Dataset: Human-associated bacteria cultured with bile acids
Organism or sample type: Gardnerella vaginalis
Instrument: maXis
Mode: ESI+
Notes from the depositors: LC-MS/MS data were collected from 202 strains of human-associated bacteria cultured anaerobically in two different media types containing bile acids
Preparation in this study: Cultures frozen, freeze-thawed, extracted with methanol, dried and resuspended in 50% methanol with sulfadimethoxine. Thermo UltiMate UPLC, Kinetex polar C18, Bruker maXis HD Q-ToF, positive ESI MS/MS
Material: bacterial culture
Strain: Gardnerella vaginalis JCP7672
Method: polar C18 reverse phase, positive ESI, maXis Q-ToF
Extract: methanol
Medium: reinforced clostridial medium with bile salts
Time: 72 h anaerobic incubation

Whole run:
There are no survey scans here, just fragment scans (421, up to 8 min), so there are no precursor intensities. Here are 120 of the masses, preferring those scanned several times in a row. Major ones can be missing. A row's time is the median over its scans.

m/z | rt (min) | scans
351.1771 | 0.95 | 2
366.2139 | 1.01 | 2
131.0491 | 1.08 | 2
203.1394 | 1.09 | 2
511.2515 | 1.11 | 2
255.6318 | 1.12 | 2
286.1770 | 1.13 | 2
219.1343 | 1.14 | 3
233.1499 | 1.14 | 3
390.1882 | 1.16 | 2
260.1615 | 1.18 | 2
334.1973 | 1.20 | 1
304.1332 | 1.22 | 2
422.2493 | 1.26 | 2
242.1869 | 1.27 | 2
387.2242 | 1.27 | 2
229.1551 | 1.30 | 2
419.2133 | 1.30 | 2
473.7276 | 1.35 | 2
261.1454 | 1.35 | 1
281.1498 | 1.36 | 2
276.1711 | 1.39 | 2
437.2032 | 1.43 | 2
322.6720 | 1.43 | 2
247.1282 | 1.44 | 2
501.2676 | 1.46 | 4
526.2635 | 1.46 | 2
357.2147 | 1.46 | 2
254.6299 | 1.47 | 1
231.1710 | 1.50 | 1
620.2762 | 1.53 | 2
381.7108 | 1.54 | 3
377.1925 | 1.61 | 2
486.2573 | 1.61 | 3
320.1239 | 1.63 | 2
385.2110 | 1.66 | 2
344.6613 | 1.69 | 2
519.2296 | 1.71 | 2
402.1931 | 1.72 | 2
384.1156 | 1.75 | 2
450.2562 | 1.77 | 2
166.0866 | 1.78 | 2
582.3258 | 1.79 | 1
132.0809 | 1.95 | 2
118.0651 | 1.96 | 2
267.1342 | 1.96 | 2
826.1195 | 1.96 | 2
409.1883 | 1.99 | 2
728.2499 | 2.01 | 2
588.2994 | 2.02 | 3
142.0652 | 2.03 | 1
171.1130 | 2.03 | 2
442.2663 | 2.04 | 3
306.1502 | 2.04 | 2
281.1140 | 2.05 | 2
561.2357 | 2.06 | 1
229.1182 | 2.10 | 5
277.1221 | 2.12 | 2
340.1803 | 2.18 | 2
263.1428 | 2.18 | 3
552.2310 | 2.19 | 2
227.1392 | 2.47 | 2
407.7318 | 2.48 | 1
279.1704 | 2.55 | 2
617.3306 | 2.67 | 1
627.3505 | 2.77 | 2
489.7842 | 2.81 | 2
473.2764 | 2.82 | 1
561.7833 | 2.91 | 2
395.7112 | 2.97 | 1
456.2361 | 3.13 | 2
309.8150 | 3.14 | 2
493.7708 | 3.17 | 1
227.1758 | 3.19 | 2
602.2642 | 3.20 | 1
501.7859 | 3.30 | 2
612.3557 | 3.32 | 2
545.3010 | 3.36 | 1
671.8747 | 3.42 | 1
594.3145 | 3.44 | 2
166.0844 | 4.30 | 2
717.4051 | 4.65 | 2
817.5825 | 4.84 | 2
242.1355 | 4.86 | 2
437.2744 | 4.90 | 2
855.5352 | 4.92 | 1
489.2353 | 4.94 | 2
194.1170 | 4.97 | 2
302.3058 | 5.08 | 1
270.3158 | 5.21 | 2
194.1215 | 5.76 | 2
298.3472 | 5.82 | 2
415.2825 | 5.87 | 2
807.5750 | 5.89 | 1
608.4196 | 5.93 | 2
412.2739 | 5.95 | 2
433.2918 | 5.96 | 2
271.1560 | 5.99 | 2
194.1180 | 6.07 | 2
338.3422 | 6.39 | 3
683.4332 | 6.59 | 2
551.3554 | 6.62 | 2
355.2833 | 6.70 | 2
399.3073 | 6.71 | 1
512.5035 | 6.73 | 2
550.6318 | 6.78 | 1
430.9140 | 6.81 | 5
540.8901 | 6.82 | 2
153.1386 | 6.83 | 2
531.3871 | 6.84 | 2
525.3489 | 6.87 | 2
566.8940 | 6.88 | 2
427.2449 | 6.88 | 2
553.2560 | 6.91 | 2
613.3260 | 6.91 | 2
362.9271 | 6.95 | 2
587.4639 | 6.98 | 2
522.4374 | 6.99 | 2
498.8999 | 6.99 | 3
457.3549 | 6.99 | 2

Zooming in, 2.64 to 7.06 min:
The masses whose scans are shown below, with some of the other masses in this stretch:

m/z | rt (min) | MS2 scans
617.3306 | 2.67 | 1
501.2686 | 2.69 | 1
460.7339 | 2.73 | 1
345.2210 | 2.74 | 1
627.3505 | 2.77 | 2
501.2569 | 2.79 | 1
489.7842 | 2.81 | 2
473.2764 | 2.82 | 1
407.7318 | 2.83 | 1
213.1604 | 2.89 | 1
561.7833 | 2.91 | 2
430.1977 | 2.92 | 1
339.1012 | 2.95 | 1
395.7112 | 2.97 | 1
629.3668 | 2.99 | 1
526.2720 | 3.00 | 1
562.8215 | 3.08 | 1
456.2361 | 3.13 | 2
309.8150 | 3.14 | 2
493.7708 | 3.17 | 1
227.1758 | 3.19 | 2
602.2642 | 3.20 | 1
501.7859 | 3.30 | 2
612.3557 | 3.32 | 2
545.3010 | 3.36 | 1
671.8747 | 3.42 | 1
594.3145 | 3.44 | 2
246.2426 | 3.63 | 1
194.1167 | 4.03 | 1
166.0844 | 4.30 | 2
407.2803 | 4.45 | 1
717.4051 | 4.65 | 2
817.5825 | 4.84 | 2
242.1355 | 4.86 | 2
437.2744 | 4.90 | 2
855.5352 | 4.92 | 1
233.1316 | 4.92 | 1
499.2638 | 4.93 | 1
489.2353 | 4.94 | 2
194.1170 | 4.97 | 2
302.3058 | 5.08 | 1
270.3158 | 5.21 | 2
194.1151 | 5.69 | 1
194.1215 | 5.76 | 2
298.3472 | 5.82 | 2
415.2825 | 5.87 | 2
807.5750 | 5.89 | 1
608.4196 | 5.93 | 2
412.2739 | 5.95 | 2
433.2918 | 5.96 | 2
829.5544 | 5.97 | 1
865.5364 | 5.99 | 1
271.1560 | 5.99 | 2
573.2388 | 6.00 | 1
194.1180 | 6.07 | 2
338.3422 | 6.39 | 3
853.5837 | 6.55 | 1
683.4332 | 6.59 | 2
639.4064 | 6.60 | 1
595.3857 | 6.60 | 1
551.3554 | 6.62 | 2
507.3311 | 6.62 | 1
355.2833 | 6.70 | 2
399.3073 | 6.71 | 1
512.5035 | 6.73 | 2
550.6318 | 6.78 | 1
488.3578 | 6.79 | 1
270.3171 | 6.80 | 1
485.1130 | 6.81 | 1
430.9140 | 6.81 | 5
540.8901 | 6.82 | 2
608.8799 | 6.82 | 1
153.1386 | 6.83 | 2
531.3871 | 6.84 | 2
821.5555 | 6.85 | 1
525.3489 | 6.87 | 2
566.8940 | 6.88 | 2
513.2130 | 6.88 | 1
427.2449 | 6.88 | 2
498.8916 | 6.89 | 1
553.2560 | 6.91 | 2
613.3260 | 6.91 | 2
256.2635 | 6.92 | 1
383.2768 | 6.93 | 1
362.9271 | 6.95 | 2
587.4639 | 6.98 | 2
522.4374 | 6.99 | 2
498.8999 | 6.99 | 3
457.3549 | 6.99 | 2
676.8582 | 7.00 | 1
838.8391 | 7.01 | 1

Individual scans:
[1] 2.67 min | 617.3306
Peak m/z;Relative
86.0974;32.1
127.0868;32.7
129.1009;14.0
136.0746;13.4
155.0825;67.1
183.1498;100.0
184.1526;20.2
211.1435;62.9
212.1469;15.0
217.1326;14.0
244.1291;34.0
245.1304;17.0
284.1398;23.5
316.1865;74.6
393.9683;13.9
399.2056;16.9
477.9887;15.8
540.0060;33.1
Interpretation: Ion C30H45N6O8+, likely [M+H]+ of C30H44N6O8; structure open. Estimated probability 0.79. Likely class: Polypeptides.
Peak formulas, by exact mass: 127.0868 = C6H11N2O+ | 136.0746 = C6H8N4+• | 183.1498 = C10H19N2O+ | 211.1435 = C11H19N2O2+ | 217.1326 = C13H17N2O+ | 244.1291 = C10H18N3O4+ | 284.1398 = C16H18N3O2+ | 316.1865 = C14H26N3O5+ | 399.2056 = C23H29NO5+•
Chance of each structure for C30H44N6O8 [M+H]+: 0.08 CCC(C)C(NC(=O)C1CCCN1C(=O)C(Cc1ccccc1)NC(=O)C1CCCN1C(=O)CN)C(=O)NC(CO)C(=O)O (in silico) | 0.05 CC(C)CC(NC(=O)C1CCCN1C(=O)C(Cc1ccccc1)NC(=O)C1CCCN1C(=O)CN)C(=O)NC(CO)C(=O)O (in silico) | 0.87 other

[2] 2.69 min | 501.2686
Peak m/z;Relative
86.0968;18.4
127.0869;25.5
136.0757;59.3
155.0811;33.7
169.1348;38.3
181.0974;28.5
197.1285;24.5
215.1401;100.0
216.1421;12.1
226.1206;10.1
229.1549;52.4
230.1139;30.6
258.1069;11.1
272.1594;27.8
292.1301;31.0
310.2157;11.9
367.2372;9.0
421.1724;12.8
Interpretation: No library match. No formula scored well. Low-mass fragments fit 127.0869 C6H11N2O+, 86.0968 C5H12N+.

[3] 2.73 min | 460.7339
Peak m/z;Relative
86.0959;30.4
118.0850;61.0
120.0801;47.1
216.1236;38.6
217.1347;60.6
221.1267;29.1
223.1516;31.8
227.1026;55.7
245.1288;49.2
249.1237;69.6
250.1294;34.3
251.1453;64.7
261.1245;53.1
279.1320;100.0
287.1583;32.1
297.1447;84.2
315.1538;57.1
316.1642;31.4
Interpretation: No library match. No formula scored well. Low-mass fragments fit 120.0801 C8H10N+, 86.0959 C5H12N+.

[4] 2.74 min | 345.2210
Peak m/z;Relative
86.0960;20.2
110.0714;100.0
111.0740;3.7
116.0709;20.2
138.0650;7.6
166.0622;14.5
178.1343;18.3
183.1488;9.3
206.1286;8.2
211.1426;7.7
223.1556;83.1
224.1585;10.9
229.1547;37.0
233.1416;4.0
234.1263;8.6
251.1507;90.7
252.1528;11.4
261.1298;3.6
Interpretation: Probably not a sample metabolite as such: magnesium adduct ion, MgC13H34N2O5Na+. Estimated probability 0.51.

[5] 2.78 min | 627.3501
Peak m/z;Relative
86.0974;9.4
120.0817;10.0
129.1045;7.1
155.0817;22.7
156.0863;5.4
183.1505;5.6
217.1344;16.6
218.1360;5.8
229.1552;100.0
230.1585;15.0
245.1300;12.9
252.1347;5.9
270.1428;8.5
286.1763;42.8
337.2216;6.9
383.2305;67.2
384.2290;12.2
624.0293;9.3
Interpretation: Tentatively Isoleucine, L-prolyl-phenylalanyl-prolylglycyl-prolyl-, CCC(C)C(NC(=O)C1CCCN1C(=O)CNC(=O)C1CCCN1C(=O)C(Cc1ccccc1)NC(=O)C1CCCN1)C(=O)O or a related isomer (C32H46N6O7, [M+H]+). Estimated probability 0.70.
Peak formulas, by exact mass: 120.0817 = C8H10N+ | 155.0817 = C7H11N2O2+ | 217.1344 = C13H17N2O+ | 229.1552 = C11H21N2O3+ | 252.1347 = C12H18N3O3+ | 286.1763 = C13H24N3O4+ | 384.2290 = C22H30N3O3+

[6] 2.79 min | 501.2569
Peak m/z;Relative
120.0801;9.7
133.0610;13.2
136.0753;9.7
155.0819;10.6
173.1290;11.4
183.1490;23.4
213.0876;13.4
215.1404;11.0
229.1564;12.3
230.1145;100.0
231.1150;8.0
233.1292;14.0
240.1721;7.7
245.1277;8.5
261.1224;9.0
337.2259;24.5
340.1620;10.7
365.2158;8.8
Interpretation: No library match. No formula scored well. Low-mass fragments fit 120.0801 C8H10N+.

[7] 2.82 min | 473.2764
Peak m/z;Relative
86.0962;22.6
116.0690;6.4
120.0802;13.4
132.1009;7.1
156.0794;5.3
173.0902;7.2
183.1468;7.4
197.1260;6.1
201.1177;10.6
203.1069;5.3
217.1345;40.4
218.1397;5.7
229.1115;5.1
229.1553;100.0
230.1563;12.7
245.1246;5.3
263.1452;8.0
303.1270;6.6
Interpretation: Tentative composition C25H37N4O5+. Estimated probability 0.56.
Peak formulas, by exact mass: 86.0962 = C5H12N+ | 120.0802 = C8H10N+ | 203.1069 = C13H15O2+ | 217.1345 = C13H17N2O+ | 229.1553 = C11H21N2O3+ | 245.1246 = C9H17N4O4+

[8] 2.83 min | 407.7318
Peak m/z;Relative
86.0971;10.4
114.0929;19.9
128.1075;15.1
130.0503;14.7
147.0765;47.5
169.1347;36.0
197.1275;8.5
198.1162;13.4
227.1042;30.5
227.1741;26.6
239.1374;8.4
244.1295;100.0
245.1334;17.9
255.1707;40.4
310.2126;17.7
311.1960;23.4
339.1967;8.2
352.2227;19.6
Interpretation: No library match. No formula scored well. Low-mass fragments fit 147.0765 C5H11N2O3+, 130.0503 C5H8NO3+, 128.1075 C7H14NO+, 86.0971 C5H12N+.

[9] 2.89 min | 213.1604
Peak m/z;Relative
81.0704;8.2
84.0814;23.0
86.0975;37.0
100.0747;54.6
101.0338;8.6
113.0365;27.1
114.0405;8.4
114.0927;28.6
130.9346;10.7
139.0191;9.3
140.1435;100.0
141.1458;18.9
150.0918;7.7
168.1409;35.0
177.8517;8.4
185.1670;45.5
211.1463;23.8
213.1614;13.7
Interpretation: Composition C11H21N2O2+; not identified further.

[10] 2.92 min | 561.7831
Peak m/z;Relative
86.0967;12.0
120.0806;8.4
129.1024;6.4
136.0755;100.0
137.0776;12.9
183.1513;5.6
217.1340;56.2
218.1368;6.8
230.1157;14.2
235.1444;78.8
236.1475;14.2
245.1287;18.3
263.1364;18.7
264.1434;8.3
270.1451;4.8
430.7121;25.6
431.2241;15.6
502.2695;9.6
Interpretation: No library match. No formula scored well. Low-mass fragments fit 129.1024 C6H13N2O+, 120.0806 C8H10N+, 86.0967 C5H12N+.

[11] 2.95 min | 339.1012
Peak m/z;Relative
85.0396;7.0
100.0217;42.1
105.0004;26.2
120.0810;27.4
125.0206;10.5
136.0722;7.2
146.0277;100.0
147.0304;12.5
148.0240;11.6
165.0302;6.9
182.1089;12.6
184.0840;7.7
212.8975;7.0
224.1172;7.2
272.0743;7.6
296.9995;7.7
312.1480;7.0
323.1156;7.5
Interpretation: Ion C15H19N2O5S+, likely [M+H]+ of C15H18N2O5S; structure open. This scan alone may not settle the call. Estimated probability 0.79.
Peak formulas, by exact mass: 85.0396 = C3H5N2O+ | 100.0217 = C4H6NS+ | 105.0004 = C3H5O2S+ | 120.0810 = C8H10N+ | 146.0277 = C5H8NO2S+ | 148.0240 = C4H6NO5+ | 165.0302 = C7H5N2O3+ | 182.1089 = C14H14+•

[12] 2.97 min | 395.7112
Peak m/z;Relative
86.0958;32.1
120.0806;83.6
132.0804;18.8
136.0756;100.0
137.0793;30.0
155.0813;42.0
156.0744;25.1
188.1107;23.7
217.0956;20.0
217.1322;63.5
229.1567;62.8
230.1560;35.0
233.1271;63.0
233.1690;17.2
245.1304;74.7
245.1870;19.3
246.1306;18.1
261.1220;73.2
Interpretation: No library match. No formula scored well. Low-mass fragments fit 132.0804 C9H10N+, 120.0806 C8H10N+, 86.0958 C5H12N+.

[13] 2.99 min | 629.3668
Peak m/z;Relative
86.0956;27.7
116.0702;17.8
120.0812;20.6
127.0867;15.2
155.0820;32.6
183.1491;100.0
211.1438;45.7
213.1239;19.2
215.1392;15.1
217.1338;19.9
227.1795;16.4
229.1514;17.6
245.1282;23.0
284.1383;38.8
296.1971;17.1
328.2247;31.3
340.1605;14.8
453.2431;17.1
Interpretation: Tentative composition C32H49N6O7+. This scan alone may not settle the call. Estimated probability 0.77.
Peak formulas, by exact mass: 86.0956 = C5H12N+ | 116.0702 = C5H10NO2+ | 120.0812 = C8H10N+ | 127.0867 = C6H11N2O+ | 155.0820 = C7H11N2O2+ | 183.1491 = C10H19N2O+ | 211.1438 = C11H19N2O2+ | 213.1239 = C10H17N2O3+ | 215.1392 = C10H19N2O3+ | 217.1338 = C13H17N2O+ | 227.1795 = C17H23+ | 245.1282 = C14H17N2O2+ | 284.1383 = C16H18N3O2+ | 296.1971 = C15H26N3O3+ | 340.1605 = C14H22N5O5+
Chance of each structure for C32H48N6O7 [M+H]+: 0.15 CCC(C)C(NC(=O)C1CCCN1C(=O)C(Cc1ccccc1)NC(=O)C1CCCN1C(=O)CN)C(=O)NC(C(=O)O)C(C)C | 0.85 other

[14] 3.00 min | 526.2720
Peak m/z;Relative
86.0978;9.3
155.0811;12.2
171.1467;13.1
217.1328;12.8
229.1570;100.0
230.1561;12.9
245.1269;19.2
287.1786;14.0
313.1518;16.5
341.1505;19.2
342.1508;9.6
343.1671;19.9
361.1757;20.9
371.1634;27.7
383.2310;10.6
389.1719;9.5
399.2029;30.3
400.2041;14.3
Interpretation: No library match. No formula scored well.

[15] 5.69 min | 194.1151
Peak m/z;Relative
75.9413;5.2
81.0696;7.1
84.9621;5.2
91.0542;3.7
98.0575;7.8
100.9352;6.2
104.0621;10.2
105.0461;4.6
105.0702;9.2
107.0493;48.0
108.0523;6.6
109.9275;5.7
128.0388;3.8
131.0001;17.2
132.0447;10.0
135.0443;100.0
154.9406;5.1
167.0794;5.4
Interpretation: Composition C11H16NO2+; not identified further. Estimated probability 0.92.
Peak formulas, by exact mass: 81.0696 = C6H9+ | 104.0621 = C8H8+• | 105.0702 = C8H9+ | 107.0493 = C7H7O+ | 132.0447 = C8H6NO+ | 135.0443 = C8H7O2+

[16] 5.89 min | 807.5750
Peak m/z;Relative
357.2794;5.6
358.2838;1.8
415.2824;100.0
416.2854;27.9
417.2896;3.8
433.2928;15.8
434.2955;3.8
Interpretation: Composition C48H80NaO8+; not identified further. Estimated probability 0.97. Likely class: Steroids and steroid derivatives.
Peak formulas, by exact mass: 357.2794 = C24H37O2+

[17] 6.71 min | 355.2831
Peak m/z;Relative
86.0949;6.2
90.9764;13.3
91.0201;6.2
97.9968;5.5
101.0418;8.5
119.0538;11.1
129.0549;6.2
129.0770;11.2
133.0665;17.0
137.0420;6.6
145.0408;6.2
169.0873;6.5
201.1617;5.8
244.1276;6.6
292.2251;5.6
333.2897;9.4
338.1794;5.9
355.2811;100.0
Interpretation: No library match. No formula scored well. Low-mass fragments fit 129.0549 C6H9O3+.

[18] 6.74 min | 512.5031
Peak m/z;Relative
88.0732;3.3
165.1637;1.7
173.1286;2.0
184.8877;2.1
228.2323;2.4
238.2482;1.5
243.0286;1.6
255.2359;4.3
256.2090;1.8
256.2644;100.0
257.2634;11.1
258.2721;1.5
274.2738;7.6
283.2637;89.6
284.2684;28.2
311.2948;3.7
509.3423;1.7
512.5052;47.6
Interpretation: Composition C32H66NO3+; not identified further. Estimated probability 0.94. Likely class: Fatty Acyls.
Peak formulas, by exact mass: 256.2644 = C16H34NO+ | 274.2738 = C16H36NO2+ | 283.2637 = C18H35O2+ | 512.5052 = C32H66NO3+ precursor

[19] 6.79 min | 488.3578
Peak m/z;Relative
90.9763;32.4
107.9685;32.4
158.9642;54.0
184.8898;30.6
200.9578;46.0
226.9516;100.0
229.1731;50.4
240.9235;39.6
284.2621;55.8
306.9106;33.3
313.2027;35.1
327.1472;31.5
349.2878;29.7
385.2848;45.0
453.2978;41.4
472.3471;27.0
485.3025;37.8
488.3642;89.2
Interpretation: Tentative composition C26H50NO7+. The call may need more than this one scan.

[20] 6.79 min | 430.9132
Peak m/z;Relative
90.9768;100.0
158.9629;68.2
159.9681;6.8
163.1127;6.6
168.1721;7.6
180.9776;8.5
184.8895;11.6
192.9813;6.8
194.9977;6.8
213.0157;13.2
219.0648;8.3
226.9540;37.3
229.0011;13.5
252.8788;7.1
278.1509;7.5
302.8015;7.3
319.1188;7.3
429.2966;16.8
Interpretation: Likely salt cluster ion. Estimated probability 0.80.

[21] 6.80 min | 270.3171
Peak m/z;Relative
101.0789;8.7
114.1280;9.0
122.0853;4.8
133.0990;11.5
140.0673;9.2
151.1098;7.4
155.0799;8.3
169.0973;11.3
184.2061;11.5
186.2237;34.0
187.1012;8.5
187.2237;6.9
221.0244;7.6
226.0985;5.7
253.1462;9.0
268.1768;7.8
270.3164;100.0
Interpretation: Composition C18H40N+; not identified further. This scan alone may not settle the call.

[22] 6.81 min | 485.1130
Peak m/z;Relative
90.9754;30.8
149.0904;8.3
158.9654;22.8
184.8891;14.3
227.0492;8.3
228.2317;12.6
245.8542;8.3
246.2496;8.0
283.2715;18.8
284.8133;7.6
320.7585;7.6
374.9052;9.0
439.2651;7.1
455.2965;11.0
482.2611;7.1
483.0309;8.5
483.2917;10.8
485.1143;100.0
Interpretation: Tentative composition C23H21F3N2NaO3S+. Another ion of the same compound would help confirm this.

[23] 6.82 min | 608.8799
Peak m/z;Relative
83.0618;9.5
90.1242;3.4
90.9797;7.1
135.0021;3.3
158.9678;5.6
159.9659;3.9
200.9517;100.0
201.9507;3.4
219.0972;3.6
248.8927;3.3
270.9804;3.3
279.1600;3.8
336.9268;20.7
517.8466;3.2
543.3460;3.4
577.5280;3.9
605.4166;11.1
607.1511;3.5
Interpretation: Likely inorganic or metal-containing ion. This scan alone may not settle the call. Estimated probability 0.76.

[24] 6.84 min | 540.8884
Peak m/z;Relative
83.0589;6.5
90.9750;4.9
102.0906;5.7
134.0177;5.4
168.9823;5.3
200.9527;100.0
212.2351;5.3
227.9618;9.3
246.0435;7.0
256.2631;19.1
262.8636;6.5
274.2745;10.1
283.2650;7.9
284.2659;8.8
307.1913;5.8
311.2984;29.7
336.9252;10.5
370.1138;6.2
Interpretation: Likely inorganic or metal-containing ion. This scan alone may not settle the call. Estimated probability 0.67.

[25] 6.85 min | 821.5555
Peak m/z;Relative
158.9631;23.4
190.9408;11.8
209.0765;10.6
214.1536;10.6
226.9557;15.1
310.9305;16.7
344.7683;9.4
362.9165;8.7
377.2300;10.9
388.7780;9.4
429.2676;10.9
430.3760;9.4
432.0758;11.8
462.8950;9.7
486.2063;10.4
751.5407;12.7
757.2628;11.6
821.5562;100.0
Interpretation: Tentative composition C48H78NaO9+. Another ion of the same compound would help confirm this.

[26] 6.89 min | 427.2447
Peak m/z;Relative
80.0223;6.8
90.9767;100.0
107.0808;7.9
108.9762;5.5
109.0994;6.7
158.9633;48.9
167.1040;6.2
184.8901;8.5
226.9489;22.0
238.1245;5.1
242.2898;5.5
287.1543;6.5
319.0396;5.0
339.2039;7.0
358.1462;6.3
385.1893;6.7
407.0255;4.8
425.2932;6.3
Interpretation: Tentative composition C24H36NaO5+. This scan alone may not settle the call. Much of the strong signal is not assigned to this ion.

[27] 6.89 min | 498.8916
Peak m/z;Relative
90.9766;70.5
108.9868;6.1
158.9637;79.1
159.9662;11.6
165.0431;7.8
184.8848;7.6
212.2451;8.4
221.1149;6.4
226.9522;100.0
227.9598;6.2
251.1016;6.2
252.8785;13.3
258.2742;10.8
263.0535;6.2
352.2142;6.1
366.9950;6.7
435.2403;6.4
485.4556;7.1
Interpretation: Likely inorganic or metal-containing ion. Estimated probability 0.80.

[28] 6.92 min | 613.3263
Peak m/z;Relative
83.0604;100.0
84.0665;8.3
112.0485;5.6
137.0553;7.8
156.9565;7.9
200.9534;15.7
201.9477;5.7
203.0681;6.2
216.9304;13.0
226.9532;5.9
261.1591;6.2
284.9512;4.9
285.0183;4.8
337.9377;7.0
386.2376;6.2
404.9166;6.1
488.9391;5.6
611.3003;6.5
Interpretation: Tentative composition C34H37N12+. This scan alone may not settle the call. Estimated probability 0.76.
Peak formulas, by exact mass: 83.0604 = C4H7N2+

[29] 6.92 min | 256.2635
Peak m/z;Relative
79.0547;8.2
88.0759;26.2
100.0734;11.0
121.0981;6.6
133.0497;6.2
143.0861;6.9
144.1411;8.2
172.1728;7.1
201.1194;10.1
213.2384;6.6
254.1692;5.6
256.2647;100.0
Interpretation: Ion C16H34NO+, likely [M+H]+ of C16H33NO; structure open.

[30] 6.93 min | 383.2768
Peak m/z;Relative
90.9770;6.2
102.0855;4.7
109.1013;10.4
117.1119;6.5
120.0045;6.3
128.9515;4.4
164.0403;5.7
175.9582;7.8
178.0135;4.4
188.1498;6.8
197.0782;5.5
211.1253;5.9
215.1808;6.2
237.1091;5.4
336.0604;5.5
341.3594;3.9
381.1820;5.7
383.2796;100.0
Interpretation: Tentative composition C22H39O5+. This scan alone may not settle the call.

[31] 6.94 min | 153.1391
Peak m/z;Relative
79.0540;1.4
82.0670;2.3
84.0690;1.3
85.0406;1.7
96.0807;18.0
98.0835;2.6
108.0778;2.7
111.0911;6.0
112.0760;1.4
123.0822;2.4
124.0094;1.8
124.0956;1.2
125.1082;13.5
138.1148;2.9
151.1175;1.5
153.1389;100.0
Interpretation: Composition C9H17N2+; not identified further. Estimated probability 1.00. Likely class: Azepanes.
Peak formulas, by exact mass: 79.0540 = C6H7+ | 96.0807 = C6H10N+ | 111.0911 = C6H11N2+ | 125.1082 = C7H13N2+ | 153.1389 = C9H17N2+ precursor

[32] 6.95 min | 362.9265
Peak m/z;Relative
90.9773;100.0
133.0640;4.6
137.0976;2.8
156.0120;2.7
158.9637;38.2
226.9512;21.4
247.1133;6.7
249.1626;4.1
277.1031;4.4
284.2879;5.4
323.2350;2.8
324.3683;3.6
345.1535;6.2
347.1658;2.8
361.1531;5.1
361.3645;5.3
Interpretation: Likely salt cluster ion. Estimated probability 0.80.

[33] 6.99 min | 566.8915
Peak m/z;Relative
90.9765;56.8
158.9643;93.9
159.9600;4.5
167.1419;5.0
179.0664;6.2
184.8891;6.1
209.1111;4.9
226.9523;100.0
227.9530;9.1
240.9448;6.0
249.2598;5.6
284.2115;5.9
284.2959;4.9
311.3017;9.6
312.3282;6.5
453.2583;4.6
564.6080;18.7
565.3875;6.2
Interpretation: Likely salt cluster ion. Estimated probability 0.80.

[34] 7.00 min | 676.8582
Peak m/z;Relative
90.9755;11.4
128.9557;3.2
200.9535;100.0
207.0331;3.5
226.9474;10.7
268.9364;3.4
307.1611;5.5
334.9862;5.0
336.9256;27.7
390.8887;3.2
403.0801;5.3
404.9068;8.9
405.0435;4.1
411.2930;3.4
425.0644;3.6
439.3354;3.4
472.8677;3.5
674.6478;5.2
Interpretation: Likely inorganic or metal-containing ion. Estimated probability 0.80.

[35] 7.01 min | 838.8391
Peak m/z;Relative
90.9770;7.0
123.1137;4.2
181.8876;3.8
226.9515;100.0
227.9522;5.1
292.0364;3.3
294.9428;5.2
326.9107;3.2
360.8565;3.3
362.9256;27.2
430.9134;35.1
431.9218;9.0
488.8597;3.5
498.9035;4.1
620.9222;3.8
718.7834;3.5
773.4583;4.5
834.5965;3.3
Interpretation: Likely salt cluster ion. Estimated probability 0.76.

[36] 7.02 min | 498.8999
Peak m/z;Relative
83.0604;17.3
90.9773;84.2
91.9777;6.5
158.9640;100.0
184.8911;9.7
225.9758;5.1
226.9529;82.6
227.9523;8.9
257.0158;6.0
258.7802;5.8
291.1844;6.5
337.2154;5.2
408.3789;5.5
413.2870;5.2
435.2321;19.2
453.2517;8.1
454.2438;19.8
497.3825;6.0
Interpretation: Likely salt cluster ion. Estimated probability 0.80.

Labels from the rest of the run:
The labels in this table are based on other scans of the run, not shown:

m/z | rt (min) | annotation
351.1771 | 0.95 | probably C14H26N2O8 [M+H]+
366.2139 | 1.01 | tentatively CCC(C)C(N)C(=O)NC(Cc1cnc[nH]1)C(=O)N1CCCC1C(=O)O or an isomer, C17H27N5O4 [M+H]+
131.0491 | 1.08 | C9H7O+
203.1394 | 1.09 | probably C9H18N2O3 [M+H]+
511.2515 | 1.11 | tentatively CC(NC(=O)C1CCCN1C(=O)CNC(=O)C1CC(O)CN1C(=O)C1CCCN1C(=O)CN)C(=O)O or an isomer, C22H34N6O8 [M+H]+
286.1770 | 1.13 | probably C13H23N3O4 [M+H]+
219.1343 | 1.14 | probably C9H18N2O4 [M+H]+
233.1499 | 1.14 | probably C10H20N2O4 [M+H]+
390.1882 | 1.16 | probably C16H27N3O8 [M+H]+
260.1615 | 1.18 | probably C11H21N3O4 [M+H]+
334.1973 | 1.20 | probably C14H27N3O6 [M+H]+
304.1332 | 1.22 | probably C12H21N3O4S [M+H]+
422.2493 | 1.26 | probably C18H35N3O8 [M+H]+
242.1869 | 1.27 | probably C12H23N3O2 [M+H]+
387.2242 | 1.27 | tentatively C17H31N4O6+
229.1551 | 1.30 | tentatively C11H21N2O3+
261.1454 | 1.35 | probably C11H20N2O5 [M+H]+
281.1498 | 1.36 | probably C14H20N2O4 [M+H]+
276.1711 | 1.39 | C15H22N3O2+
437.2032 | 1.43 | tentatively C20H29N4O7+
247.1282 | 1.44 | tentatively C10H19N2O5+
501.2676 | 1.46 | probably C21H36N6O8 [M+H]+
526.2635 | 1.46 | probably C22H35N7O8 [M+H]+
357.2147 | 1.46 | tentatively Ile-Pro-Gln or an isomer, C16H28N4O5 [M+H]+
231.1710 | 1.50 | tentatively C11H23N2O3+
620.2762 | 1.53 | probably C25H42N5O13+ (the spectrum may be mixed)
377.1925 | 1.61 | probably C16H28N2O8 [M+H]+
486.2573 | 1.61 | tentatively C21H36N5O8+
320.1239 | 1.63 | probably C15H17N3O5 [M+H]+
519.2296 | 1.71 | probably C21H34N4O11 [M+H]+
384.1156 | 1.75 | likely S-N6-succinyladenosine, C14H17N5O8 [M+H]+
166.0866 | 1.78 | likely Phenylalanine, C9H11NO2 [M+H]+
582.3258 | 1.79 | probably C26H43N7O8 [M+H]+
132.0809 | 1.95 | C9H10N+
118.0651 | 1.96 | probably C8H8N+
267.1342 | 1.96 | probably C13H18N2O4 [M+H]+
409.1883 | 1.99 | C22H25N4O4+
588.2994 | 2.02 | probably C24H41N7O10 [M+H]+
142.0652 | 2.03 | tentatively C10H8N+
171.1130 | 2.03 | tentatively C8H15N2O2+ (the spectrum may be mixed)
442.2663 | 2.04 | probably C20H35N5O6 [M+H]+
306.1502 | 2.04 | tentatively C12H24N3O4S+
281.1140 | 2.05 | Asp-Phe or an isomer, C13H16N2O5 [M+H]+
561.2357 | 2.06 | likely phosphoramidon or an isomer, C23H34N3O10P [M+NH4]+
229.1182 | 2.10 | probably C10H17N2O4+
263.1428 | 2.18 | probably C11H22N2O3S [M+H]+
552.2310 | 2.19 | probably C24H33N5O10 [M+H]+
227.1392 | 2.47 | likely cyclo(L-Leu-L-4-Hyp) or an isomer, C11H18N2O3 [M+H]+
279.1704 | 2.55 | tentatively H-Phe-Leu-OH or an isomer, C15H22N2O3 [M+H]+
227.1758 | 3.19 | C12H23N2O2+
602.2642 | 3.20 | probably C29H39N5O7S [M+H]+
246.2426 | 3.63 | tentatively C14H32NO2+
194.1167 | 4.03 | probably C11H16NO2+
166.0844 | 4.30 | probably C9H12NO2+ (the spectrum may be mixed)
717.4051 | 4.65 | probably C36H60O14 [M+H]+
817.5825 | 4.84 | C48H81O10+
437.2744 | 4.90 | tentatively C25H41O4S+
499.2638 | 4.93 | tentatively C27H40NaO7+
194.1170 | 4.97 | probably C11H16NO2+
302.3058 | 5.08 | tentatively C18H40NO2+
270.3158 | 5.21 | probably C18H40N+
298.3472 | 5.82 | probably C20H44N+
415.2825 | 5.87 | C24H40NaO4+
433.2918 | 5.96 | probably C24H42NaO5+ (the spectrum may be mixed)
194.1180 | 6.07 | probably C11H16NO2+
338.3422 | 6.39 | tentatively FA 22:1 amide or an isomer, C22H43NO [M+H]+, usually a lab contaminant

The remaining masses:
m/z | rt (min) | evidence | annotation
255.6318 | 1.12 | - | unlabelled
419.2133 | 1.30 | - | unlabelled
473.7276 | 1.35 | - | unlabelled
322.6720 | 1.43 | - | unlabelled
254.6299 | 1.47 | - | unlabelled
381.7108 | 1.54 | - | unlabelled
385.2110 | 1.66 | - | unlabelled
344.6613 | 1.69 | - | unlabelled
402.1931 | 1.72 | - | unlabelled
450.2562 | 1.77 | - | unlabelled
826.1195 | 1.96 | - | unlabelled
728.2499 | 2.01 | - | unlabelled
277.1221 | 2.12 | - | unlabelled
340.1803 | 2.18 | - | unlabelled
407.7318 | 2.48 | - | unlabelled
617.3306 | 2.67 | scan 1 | probably C30H44N6O8 [M+H]+
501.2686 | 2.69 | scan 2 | unlabelled
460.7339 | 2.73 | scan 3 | unlabelled
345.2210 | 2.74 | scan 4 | probably a magnesium adduct ion
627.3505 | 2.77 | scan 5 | tentatively Isoleucine, L-prolyl-phenylalanyl-prolylglycyl-prolyl- or an isomer, C32H46N6O7 [M+H]+
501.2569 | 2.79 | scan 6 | unlabelled
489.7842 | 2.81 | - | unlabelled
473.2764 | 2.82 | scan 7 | tentatively C25H37N4O5+
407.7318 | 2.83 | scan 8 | unlabelled
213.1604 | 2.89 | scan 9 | probably C11H21N2O2+
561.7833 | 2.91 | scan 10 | unlabelled
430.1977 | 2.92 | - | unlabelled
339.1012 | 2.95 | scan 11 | probably C15H18N2O5S [M+H]+
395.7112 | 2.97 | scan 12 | unlabelled
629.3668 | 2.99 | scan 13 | tentatively C32H49N6O7+
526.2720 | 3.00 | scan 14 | unlabelled
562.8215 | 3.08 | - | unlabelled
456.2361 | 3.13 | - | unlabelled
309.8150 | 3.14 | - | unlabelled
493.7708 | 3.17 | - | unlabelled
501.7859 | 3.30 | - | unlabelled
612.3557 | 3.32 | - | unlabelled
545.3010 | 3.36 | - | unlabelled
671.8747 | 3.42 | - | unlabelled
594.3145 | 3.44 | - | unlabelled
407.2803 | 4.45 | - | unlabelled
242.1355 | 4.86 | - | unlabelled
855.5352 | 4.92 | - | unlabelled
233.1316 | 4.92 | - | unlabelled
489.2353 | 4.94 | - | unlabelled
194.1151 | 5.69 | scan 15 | C11H16NO2+
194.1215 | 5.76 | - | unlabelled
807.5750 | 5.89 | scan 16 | C48H80NaO8+
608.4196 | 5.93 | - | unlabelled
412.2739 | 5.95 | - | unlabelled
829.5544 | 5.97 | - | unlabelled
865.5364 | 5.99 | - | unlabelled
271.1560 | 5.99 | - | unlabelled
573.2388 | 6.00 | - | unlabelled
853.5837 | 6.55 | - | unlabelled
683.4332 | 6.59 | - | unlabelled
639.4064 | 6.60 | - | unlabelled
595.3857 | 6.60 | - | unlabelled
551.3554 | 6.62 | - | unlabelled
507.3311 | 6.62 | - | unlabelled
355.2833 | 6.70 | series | likely a PEG-type polymer or detergent, one of a series with steps of C2H4O
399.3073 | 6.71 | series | likely a PEG-type polymer or detergent, one of a series with steps of C2H4O
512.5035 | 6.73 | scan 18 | C32H66NO3+
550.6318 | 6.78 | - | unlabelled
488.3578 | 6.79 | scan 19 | tentatively C26H50NO7+
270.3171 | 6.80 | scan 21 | probably C18H40N+
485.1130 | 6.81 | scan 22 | tentatively C23H21F3N2NaO3S+
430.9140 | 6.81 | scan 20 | probably a salt cluster ion
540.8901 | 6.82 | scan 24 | probably an inorganic or metal-containing ion
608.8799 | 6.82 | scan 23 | probably an inorganic or metal-containing ion
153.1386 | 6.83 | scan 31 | C9H17N2+
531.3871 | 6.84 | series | likely a PEG-type polymer or detergent, one of a series with steps of C2H4O
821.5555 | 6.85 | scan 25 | tentatively C48H78NaO9+
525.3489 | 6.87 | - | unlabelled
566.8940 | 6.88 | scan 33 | probably a salt cluster ion
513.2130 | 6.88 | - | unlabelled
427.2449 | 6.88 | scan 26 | tentatively C24H36NaO5+ (the spectrum may be mixed)
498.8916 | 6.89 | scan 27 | probably an inorganic or metal-containing ion
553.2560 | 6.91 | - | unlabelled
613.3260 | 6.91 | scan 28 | tentatively C34H37N12+
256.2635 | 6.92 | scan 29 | probably C16H33NO [M+H]+
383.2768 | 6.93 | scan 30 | tentatively C22H39O5+
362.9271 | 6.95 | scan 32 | probably a salt cluster ion
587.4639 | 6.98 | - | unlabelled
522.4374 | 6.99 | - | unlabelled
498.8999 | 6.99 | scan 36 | probably a salt cluster ion
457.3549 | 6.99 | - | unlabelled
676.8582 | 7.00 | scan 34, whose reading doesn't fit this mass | unlabelled
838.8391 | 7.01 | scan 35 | probably a salt cluster ion